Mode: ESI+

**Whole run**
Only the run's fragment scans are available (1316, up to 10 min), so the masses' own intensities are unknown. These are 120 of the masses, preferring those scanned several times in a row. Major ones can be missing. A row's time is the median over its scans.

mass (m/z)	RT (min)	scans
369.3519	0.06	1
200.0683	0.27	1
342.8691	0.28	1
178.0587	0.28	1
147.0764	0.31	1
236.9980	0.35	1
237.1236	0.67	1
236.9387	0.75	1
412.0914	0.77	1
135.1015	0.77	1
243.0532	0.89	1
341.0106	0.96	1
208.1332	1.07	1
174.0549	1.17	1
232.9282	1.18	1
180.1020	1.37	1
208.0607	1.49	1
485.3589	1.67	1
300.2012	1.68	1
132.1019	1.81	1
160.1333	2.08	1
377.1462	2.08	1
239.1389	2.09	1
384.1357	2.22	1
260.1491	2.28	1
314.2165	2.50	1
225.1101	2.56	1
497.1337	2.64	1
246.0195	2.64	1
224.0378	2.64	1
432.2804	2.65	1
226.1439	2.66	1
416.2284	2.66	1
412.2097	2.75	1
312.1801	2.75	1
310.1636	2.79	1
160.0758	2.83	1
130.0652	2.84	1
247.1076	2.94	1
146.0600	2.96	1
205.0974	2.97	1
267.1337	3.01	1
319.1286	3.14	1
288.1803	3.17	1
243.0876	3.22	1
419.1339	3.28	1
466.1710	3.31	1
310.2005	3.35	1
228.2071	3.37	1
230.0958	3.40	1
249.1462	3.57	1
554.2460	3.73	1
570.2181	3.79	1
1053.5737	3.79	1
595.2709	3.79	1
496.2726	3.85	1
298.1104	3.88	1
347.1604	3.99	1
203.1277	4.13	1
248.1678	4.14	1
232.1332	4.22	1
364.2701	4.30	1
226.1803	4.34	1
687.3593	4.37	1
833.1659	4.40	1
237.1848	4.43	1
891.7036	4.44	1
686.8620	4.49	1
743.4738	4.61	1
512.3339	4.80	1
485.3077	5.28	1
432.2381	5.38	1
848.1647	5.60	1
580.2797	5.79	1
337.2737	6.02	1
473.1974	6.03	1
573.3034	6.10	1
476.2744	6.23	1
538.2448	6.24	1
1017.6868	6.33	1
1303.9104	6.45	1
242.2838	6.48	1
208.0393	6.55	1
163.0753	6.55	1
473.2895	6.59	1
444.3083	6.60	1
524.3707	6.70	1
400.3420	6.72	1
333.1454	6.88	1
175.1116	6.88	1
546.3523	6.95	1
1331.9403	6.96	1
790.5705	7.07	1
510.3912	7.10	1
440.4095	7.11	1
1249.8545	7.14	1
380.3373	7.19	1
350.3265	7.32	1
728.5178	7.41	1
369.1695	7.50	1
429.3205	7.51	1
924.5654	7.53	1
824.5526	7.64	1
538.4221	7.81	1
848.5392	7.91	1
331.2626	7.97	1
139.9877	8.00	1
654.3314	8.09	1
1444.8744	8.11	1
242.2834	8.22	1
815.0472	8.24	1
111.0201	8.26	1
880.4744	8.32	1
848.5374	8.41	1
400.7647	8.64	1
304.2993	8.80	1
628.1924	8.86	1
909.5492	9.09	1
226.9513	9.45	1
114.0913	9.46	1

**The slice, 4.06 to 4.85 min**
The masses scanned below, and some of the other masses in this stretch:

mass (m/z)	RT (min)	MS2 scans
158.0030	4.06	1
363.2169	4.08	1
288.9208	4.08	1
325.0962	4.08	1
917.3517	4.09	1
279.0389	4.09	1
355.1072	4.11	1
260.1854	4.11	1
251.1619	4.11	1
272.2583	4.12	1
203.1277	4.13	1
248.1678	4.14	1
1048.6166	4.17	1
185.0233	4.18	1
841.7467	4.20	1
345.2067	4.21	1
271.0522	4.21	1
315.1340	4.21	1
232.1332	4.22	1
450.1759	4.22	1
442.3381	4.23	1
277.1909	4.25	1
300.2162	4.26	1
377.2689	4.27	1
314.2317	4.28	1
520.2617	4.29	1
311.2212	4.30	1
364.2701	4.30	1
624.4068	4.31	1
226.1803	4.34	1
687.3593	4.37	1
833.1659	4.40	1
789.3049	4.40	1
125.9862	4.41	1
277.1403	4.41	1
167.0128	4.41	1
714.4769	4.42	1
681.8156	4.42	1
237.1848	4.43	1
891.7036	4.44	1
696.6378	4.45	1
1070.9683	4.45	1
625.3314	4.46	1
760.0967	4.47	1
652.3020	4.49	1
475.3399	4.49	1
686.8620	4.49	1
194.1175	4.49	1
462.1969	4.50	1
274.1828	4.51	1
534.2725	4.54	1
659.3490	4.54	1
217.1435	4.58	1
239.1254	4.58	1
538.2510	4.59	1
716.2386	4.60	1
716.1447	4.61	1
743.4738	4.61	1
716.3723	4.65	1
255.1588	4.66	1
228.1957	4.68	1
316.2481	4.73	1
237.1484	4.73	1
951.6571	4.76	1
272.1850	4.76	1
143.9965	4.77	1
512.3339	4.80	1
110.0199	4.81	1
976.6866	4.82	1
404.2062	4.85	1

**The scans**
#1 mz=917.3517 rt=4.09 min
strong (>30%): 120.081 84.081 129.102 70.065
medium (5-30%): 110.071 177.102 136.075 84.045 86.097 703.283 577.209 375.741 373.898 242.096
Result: Low-mass fragments fit 136.075 C8H10NO+, 129.102 C6H13N2O+, 120.081 C8H10N+, 110.071 C5H8N3+, 86.097 C5H12N+, 84.081 C5H10N+, 84.045 C4H6NO+, 70.065 C4H8N+. No formula scored well. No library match.

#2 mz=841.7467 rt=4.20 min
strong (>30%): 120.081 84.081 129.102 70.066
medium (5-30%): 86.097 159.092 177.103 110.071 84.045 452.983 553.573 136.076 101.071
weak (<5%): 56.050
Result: Low-mass fragments fit 159.092 C10H11N2+, 136.076 C8H10NO+, 129.102 C6H13N2O+, 120.081 C8H10N+, 110.071 C5H8N3+, 101.071 C4H9N2O+, 86.097 C5H12N+, 84.081 C5H10N+, 84.045 C4H6NO+, 70.066 C4H8N+. No formula scored well. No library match.

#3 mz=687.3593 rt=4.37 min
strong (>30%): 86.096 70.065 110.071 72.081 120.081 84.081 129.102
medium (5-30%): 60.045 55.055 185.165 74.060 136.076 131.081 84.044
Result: Low-mass fragments fit 136.076 C8H10NO+, 131.081 C5H11N2O2+, 129.102 C6H13N2O+, 120.081 C8H10N+, 110.071 C5H8N3+, 86.096 C5H12N+, 84.081 C5H10N+, 84.044 C4H6NO+, 74.060 C3H8NO+, 72.081 C4H10N+, 70.065 C4H8N+, 60.045 C2H6NO+, 55.055 C4H7+. No formula scored well. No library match.

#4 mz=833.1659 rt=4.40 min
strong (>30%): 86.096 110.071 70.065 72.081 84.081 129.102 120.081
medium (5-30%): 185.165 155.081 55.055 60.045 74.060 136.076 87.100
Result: Low-mass fragments fit 155.081 C7H11N2O2+, 136.076 C8H10NO+, 129.102 C6H13N2O+, 120.081 C8H10N+, 110.071 C5H8N3+, 86.096 C5H12N+, 84.081 C5H10N+, 74.060 C3H8NO+, 72.081 C4H10N+, 70.065 C4H8N+, 60.045 C2H6NO+, 55.055 C4H7+. No formula scored well. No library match.

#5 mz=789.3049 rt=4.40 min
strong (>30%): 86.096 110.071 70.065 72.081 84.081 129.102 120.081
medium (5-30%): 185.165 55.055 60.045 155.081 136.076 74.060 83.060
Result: Low-mass fragments fit 155.081 C7H11N2O2+, 136.076 C8H10NO+, 129.102 C6H13N2O+, 120.081 C8H10N+, 110.071 C5H8N3+, 86.096 C5H12N+, 84.081 C5H10N+, 83.060 C4H7N2+, 74.060 C3H8NO+, 72.081 C4H10N+, 70.065 C4H8N+, 60.045 C2H6NO+, 55.055 C4H7+. No formula scored well. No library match.

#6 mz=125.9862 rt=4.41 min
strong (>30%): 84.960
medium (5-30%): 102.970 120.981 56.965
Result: Reads as calcium adduct ion (CaC3H4NO2+).

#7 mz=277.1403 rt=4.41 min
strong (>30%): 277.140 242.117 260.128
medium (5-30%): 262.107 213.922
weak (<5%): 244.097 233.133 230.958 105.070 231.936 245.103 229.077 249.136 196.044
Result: Composition C14H22NaO4+; not identified further. Another ion of the same compound would help confirm this.

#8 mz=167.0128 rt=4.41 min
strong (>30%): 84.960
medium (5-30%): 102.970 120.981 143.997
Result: Likely inorganic or metal-containing ion.

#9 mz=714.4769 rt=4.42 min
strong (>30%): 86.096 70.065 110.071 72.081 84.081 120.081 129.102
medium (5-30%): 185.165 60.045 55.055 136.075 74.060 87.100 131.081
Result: Low-mass fragments fit 131.081 C5H11N2O2+, 129.102 C6H13N2O+, 120.081 C8H10N+, 110.071 C5H8N3+, 86.096 C5H12N+, 84.081 C5H10N+, 74.060 C3H8NO+, 72.081 C4H10N+, 70.065 C4H8N+, 60.045 C2H6NO+, 55.055 C4H7+. No formula scored well. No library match.

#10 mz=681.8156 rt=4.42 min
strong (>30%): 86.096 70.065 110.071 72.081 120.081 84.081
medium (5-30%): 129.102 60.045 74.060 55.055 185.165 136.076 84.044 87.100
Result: Low-mass fragments fit 136.076 C8H10NO+, 129.102 C6H13N2O+, 120.081 C8H10N+, 110.071 C5H8N3+, 86.096 C5H12N+, 84.081 C5H10N+, 84.044 C4H6NO+, 74.060 C3H8NO+, 72.081 C4H10N+, 70.065 C4H8N+, 60.045 C2H6NO+, 55.055 C4H7+. No formula scored well. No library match.

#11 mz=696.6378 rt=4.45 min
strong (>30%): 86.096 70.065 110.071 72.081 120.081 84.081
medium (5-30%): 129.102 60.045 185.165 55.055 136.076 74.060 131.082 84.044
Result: Low-mass fragments fit 136.076 C8H10NO+, 131.082 C5H11N2O2+, 129.102 C6H13N2O+, 120.081 C8H10N+, 110.071 C5H8N3+, 86.096 C5H12N+, 84.081 C5H10N+, 84.044 C4H6NO+, 74.060 C3H8NO+, 72.081 C4H10N+, 70.065 C4H8N+, 60.045 C2H6NO+, 55.055 C4H7+. Candidate ion formulas, none certain: C45H82N3O2+ 0.15. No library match.

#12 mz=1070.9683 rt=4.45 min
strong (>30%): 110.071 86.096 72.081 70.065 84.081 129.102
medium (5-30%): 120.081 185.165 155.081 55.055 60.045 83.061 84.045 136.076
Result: Low-mass fragments fit 155.081 C7H11N2O2+, 136.076 C8H10NO+, 129.102 C6H13N2O+, 120.081 C8H10N+, 110.071 C5H8N3+, 86.096 C5H12N+, 84.081 C5H10N+, 84.045 C4H6NO+, 83.061 C4H7N2+, 72.081 C4H10N+, 70.065 C4H8N+, 60.045 C2H6NO+, 55.055 C4H7+. No formula scored well. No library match.

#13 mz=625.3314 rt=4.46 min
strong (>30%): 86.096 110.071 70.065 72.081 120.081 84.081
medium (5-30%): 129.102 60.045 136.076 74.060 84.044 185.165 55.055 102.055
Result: Low-mass fragments fit 136.076 C8H10NO+, 129.102 C6H13N2O+, 120.081 C8H10N+, 110.071 C5H8N3+, 102.055 C4H8NO2+, 86.096 C5H12N+, 84.081 C5H10N+, 84.044 C4H6NO+, 74.060 C3H8NO+, 72.081 C4H10N+, 70.065 C4H8N+, 60.045 C2H6NO+, 55.055 C4H7+. No formula scored well. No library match.

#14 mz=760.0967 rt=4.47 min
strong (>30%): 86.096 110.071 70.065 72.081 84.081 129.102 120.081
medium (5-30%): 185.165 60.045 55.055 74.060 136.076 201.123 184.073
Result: Low-mass fragments fit 136.076 C8H10NO+, 129.102 C6H13N2O+, 120.081 C8H10N+, 110.071 C5H8N3+, 86.096 C5H12N+, 84.081 C5H10N+, 74.060 C3H8NO+, 72.081 C4H10N+, 70.065 C4H8N+, 60.045 C2H6NO+, 55.055 C4H7+. No formula scored well. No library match.

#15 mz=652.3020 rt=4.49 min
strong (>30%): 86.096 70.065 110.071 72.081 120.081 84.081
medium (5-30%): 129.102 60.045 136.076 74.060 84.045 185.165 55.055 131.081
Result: Low-mass fragments fit 136.076 C8H10NO+, 131.081 C5H11N2O2+, 129.102 C6H13N2O+, 120.081 C8H10N+, 110.071 C5H8N3+, 86.096 C5H12N+, 84.081 C5H10N+, 84.045 C4H6NO+, 74.060 C3H8NO+, 72.081 C4H10N+, 70.065 C4H8N+, 60.045 C2H6NO+, 55.055 C4H7+. No formula scored well. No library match.

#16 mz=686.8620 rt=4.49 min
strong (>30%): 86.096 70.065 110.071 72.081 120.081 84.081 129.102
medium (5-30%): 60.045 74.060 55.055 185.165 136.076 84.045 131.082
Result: Low-mass fragments fit 136.076 C8H10NO+, 131.082 C5H11N2O2+, 129.102 C6H13N2O+, 120.081 C8H10N+, 110.071 C5H8N3+, 86.096 C5H12N+, 84.081 C5H10N+, 84.045 C4H6NO+, 74.060 C3H8NO+, 72.081 C4H10N+, 70.065 C4H8N+, 60.045 C2H6NO+, 55.055 C4H7+. No formula scored well. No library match.

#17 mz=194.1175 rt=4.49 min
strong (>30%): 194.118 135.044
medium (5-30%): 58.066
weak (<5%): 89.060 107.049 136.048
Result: Tentatively (4-carboxyphenyl)methyl-trimethylazanium, C[N+](C)(C)Cc1ccc(C(=O)O)cc1 (C11H16NO2, [M]+).
Structure candidates for C11H16NO2 [M]+, most likely first:
  (4-carboxyphenyl)methyl-trimethylazanium, C[N+](C)(C)Cc1ccc(C(=O)O)cc1: 58%
  (3-carboxyphenyl)methyl-trimethylazanium, C[N+](C)(C)Cc1cccc(C(=O)O)c1: 6%
  none of these: 36%
Assigned peaks:
  58.066 = C3H8N+
  107.049 = C7H7O+ (C4H9NO lost)
  135.044 = C8H7O2+ (C3H9N lost)
  194.118 = C11H16NO2+ (precursor)

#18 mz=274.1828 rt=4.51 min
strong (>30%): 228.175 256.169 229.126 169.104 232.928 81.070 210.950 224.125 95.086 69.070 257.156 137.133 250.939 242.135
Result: Ion formula probably C17H24NO2+. Some main peaks are unassigned, so the spectrum may be mixed.

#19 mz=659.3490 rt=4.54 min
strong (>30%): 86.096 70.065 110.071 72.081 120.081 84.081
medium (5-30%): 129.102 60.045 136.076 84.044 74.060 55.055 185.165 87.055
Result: Low-mass fragments fit 136.076 C8H10NO+, 129.102 C6H13N2O+, 120.081 C8H10N+, 110.071 C5H8N3+, 87.055 C3H7N2O+, 86.096 C5H12N+, 84.081 C5H10N+, 84.044 C4H6NO+, 74.060 C3H8NO+, 72.081 C4H10N+, 70.065 C4H8N+, 60.045 C2H6NO+, 55.055 C4H7+. No formula scored well. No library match.

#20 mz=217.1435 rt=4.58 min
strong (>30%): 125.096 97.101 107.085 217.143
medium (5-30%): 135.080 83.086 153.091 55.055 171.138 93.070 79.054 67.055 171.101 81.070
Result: Tentatively azelaic acid monoethyl ester, CCOC(=O)CCCCCCCC(=O)O (C11H20O4, [M+H]+).
Structure candidates for C11H20O4 [M+H]+, most likely first:
  azelaic acid monoethyl ester, CCOC(=O)CCCCCCCC(=O)O: 54%
  Undecanedioic acid, O=C(O)CCCCCCCCCC(=O)O: 3%
  none of these: 43%
Assigned peaks:
  55.055 = C4H7+
  67.055 = C5H7+
  79.054 = C6H7+
  81.070 = C6H9+
  83.086 = C6H11+
  93.070 = C7H9+
  97.101 = C7H13+
  107.085 = C8H11+
  125.096 = C8H13O+ (C3H8O3 lost)
  135.080 = C9H11O+
  153.091 = C9H13O2+
  171.101 = C9H15O3+ (C2H6O lost)
  171.138 = C10H19O2+ (CH2O2 lost)
  217.143 = C11H21O4+ (precursor)

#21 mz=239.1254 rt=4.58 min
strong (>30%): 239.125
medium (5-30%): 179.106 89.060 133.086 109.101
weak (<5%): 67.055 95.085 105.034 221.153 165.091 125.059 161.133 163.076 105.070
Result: Comes out with scan 20, and the two masses fit one molecule, C11H20O4, as [M+H]+ there and [M+Na]+ here. Going by this scan only: Tentatively Dimethyl azelate, COC(=O)CCCCCCCC(=O)OC (C11H20O4, [M+Na]+). Another ion of the same compound would help confirm this.
Assigned peaks:
  67.055 = C5H7+
  89.060 = C4H9O2+
  95.085 = C7H11+
  105.034 = C7H5O+
  105.070 = C8H9+
  109.101 = C8H13+
  125.059 = C7H9O2+
  133.086 = C6H13O3+
  165.091 = C10H13O2+
  179.106 = C11H15O2+
  239.125 = C11H20NaO4+ (precursor)

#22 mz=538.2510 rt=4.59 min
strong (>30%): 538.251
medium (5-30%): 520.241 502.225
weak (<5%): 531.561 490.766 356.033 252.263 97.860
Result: Ion formula probably C30H34F2N3O4+. This scan alone may not settle the call.
Structure candidates for C30H33F2N3O4 [M+H]+, most likely first:
  CC(C)(O)c1ccc(CN2CCC(c3ccc4ncc(C5CCC(=O)NC5=O)cc4c3F)C(C)(O)C2)cc1F: 7%
  Cc1cccc(C(F)F)c1Oc1ccc(C(C)(C)O)cc1-c1cn(C)c(=O)c2[nH]c(C(=O)NC(C)(C)C)cc12: 4%
  none of these: 89%
Assigned peaks:
  502.225 = C30H31FN2O4+•
  520.241 = C30H32F2N3O3+ (H2O lost)
  538.251 = C30H34F2N3O4+ (precursor)

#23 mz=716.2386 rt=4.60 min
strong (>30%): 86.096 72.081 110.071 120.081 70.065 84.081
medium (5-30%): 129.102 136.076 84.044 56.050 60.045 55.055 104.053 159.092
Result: Low-mass fragments fit 159.092 C10H11N2+, 136.076 C8H10NO+, 129.102 C6H13N2O+, 120.081 C8H10N+, 110.071 C5H8N3+, 86.096 C5H12N+, 84.081 C5H10N+, 84.044 C4H6NO+, 72.081 C4H10N+, 70.065 C4H8N+, 60.045 C2H6NO+, 56.050 C3H6N+, 55.055 C4H7+. No formula scored well. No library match.

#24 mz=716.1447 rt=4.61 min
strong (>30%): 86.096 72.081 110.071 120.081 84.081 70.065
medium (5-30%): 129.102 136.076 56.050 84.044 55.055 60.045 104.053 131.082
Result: Low-mass fragments fit 136.076 C8H10NO+, 131.082 C5H11N2O2+, 129.102 C6H13N2O+, 120.081 C8H10N+, 110.071 C5H8N3+, 86.096 C5H12N+, 84.081 C5H10N+, 84.044 C4H6NO+, 72.081 C4H10N+, 70.065 C4H8N+, 60.045 C2H6NO+, 56.050 C3H6N+, 55.055 C4H7+. No formula scored well. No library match.

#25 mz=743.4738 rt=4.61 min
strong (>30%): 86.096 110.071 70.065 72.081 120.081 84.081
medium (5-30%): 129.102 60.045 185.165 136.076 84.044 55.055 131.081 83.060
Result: Low-mass fragments fit 136.076 C8H10NO+, 131.081 C5H11N2O2+, 129.102 C6H13N2O+, 120.081 C8H10N+, 110.071 C5H8N3+, 86.096 C5H12N+, 84.081 C5H10N+, 84.044 C4H6NO+, 83.060 C4H7N2+, 72.081 C4H10N+, 70.065 C4H8N+, 60.045 C2H6NO+, 55.055 C4H7+. No formula scored well. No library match.

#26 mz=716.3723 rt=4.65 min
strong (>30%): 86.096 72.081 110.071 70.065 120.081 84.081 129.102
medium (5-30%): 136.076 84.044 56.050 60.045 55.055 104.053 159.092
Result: Low-mass fragments fit 159.092 C10H11N2+, 136.076 C8H10NO+, 129.102 C6H13N2O+, 120.081 C8H10N+, 110.071 C5H8N3+, 86.096 C5H12N+, 84.081 C5H10N+, 84.044 C4H6NO+, 72.081 C4H10N+, 70.065 C4H8N+, 60.045 C2H6NO+, 56.050 C3H6N+, 55.055 C4H7+. Candidate ion formulas, none certain: C41H54N3O6S+ 0.16. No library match.

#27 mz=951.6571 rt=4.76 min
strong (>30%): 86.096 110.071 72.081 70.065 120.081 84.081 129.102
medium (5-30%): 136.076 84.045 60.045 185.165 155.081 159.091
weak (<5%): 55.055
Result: Low-mass fragments fit 159.091 C10H11N2+, 155.081 C7H11N2O2+, 136.076 C8H10NO+, 129.102 C6H13N2O+, 120.081 C8H10N+, 110.071 C5H8N3+, 86.096 C5H12N+, 84.081 C5H10N+, 84.045 C4H6NO+, 72.081 C4H10N+, 70.065 C4H8N+, 60.045 C2H6NO+. No formula scored well. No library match.

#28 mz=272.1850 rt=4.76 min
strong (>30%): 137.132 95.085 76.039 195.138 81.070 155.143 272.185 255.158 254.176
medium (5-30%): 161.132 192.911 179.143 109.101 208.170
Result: A weak lead: FA 12:1;O amide of glycine, C14H25NO4, [M+H]+.
Assigned peaks:
  76.039 = C2H6NO2+
  81.070 = C6H9+
  95.085 = C7H11+
  109.101 = C8H13+
  137.132 = C10H17+
  155.143 = C10H19O+
  161.132 = C12H17+
  179.143 = C12H19O+ (C2H7NO3 lost)
  195.138 = C12H19O2+ (C2H7NO2 lost)
  208.170 = C13H22NO+ (CH2O2 + H2O lost)
  254.176 = C14H24NO3+ (H2O lost)
  255.158 = C14H23O4+ (NH3 lost)
  272.185 = C14H26NO4+ (precursor)

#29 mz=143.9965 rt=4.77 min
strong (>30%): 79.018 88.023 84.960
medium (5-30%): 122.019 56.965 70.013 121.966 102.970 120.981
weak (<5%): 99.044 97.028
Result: Likely inorganic or metal-containing ion. This scan alone may not settle the call.

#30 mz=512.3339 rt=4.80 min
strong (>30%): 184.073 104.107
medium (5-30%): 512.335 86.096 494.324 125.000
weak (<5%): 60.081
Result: A weak lead: LPC 16:0;O, C24H50NO8P, [M+H]+.
Assigned peaks:
  60.081 = C3H10N+
  86.096 = C5H12N+
  104.107 = C5H14NO+
  125.000 = C2H6O4P+
  184.073 = C5H15NO4P+
  494.324 = C24H49NO7P+ (H2O lost)
  512.335 = C24H51NO8P+ (precursor)

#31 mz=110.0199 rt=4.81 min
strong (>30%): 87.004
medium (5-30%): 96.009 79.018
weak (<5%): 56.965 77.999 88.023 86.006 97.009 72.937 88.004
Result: Likely inorganic or metal-containing ion. This scan alone may not settle the call.

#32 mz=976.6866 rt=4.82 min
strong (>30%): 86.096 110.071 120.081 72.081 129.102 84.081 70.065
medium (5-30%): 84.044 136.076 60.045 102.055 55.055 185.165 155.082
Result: [2M+NH4]+ of C27H45NO6; probably Ala-CA, CC(NC(=O)CCC(C)C1CCC2C3C(O)CC4CC(O)CCC4(C)C3CC(O)C12C)C(=O)O or a near isomer. Another ion of the same compound would help confirm this.
Assigned peaks:
  55.055 = C4H7+
  60.045 = C2H6NO+
  70.065 = C4H8N+
  72.081 = C4H10N+
  84.044 = C4H6NO+
  84.081 = C5H10N+
  86.096 = C5H12N+
  102.055 = C4H8NO2+
  110.071 = C5H8N3+
  120.081 = C8H10N+
  129.102 = C6H13N2O+
  136.076 = C8H10NO+
  155.082 = C7H11N2O2+
  185.165 = C10H21N2O+

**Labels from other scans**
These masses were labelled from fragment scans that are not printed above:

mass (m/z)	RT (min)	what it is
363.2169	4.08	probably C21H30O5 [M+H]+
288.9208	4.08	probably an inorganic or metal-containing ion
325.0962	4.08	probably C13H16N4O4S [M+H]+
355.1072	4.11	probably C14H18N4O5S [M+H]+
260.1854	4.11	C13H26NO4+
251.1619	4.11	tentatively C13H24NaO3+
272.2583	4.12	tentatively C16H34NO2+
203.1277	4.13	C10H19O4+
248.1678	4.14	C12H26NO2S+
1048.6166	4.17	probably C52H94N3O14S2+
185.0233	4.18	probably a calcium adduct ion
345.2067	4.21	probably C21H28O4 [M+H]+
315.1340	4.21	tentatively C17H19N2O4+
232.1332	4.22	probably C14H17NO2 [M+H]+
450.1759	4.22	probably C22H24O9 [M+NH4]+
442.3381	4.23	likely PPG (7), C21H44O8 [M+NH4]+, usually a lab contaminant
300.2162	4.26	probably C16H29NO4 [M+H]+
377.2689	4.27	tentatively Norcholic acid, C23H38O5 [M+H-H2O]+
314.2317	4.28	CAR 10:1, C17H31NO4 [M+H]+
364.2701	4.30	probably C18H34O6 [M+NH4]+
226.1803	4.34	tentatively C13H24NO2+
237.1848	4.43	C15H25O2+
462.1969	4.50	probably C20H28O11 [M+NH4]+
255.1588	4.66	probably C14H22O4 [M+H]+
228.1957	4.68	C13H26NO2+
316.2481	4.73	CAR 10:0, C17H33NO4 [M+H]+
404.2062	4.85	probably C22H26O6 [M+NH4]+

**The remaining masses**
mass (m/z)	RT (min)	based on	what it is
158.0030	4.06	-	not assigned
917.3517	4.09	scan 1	not assigned
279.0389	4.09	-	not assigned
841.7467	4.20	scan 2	not assigned
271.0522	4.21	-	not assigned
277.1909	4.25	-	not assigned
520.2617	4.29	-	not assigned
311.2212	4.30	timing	probably [M+H-2H2O]+ of the molecule that gives 364.2701 (C18H34O6)
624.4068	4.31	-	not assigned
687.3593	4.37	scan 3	not assigned
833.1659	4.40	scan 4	not assigned
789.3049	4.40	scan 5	not assigned
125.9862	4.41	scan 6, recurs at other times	probably a calcium adduct ion (perhaps background, or a peak's tail)
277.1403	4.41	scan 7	probably C14H22NaO4+
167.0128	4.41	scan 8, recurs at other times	probably an inorganic or metal-containing ion (perhaps background, or a peak's tail)
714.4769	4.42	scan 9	not assigned
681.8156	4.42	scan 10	not assigned
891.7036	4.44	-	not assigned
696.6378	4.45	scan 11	not assigned
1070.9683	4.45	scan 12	not assigned
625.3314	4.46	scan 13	not assigned
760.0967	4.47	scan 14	not assigned
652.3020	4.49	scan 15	not assigned
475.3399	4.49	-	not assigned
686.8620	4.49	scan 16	not assigned
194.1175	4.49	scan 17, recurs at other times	tentatively (4-carboxyphenyl)methyl-trimethylazanium, C11H16NO2 [M]+, usually a lab contaminant (perhaps background, or a peak's tail)
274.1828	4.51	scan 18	tentatively C17H24NO2+ (the spectrum may be mixed)
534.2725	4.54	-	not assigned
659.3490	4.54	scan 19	not assigned
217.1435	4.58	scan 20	tentatively azelaic acid monoethyl ester, C11H20O4 [M+H]+
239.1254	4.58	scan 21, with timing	tentatively Dimethyl azelate, C11H20O4 [M+Na]+, though it may just be [M+Na]+ of the molecule that gives 217.1435 (tentatively azelaic acid monoethyl ester)
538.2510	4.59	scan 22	tentatively C30H34F2N3O4+
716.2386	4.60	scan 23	not assigned
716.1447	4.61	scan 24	not assigned
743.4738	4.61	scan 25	not assigned
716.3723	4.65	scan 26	not assigned
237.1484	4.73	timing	probably [M+H-H2O]+ of the molecule that gives 255.1588 (C14H22O4)
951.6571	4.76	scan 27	not assigned
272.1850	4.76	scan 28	tentatively FA 12:1;O amide of glycine, C14H25NO4 [M+H]+
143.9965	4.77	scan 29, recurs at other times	probably an inorganic or metal-containing ion (perhaps background, or a peak's tail)
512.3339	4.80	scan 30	tentatively LPC 16:0;O, C24H50NO8P [M+H]+
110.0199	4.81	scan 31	probably an inorganic or metal-containing ion
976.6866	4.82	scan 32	likely Ala-CA or an isomer, C27H45NO6 [2M+NH4]+

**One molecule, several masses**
- At 4.30 min, 2 masses probably come from one molecule, C18H34O6: 364.2701 [M+NH4]+ and 311.2212 [M+H-2H2O]+.
- At 4.66 min, 2 masses probably come from one molecule, C14H22O4: 255.1588 [M+H]+ and 237.1484 [M+H-H2O]+.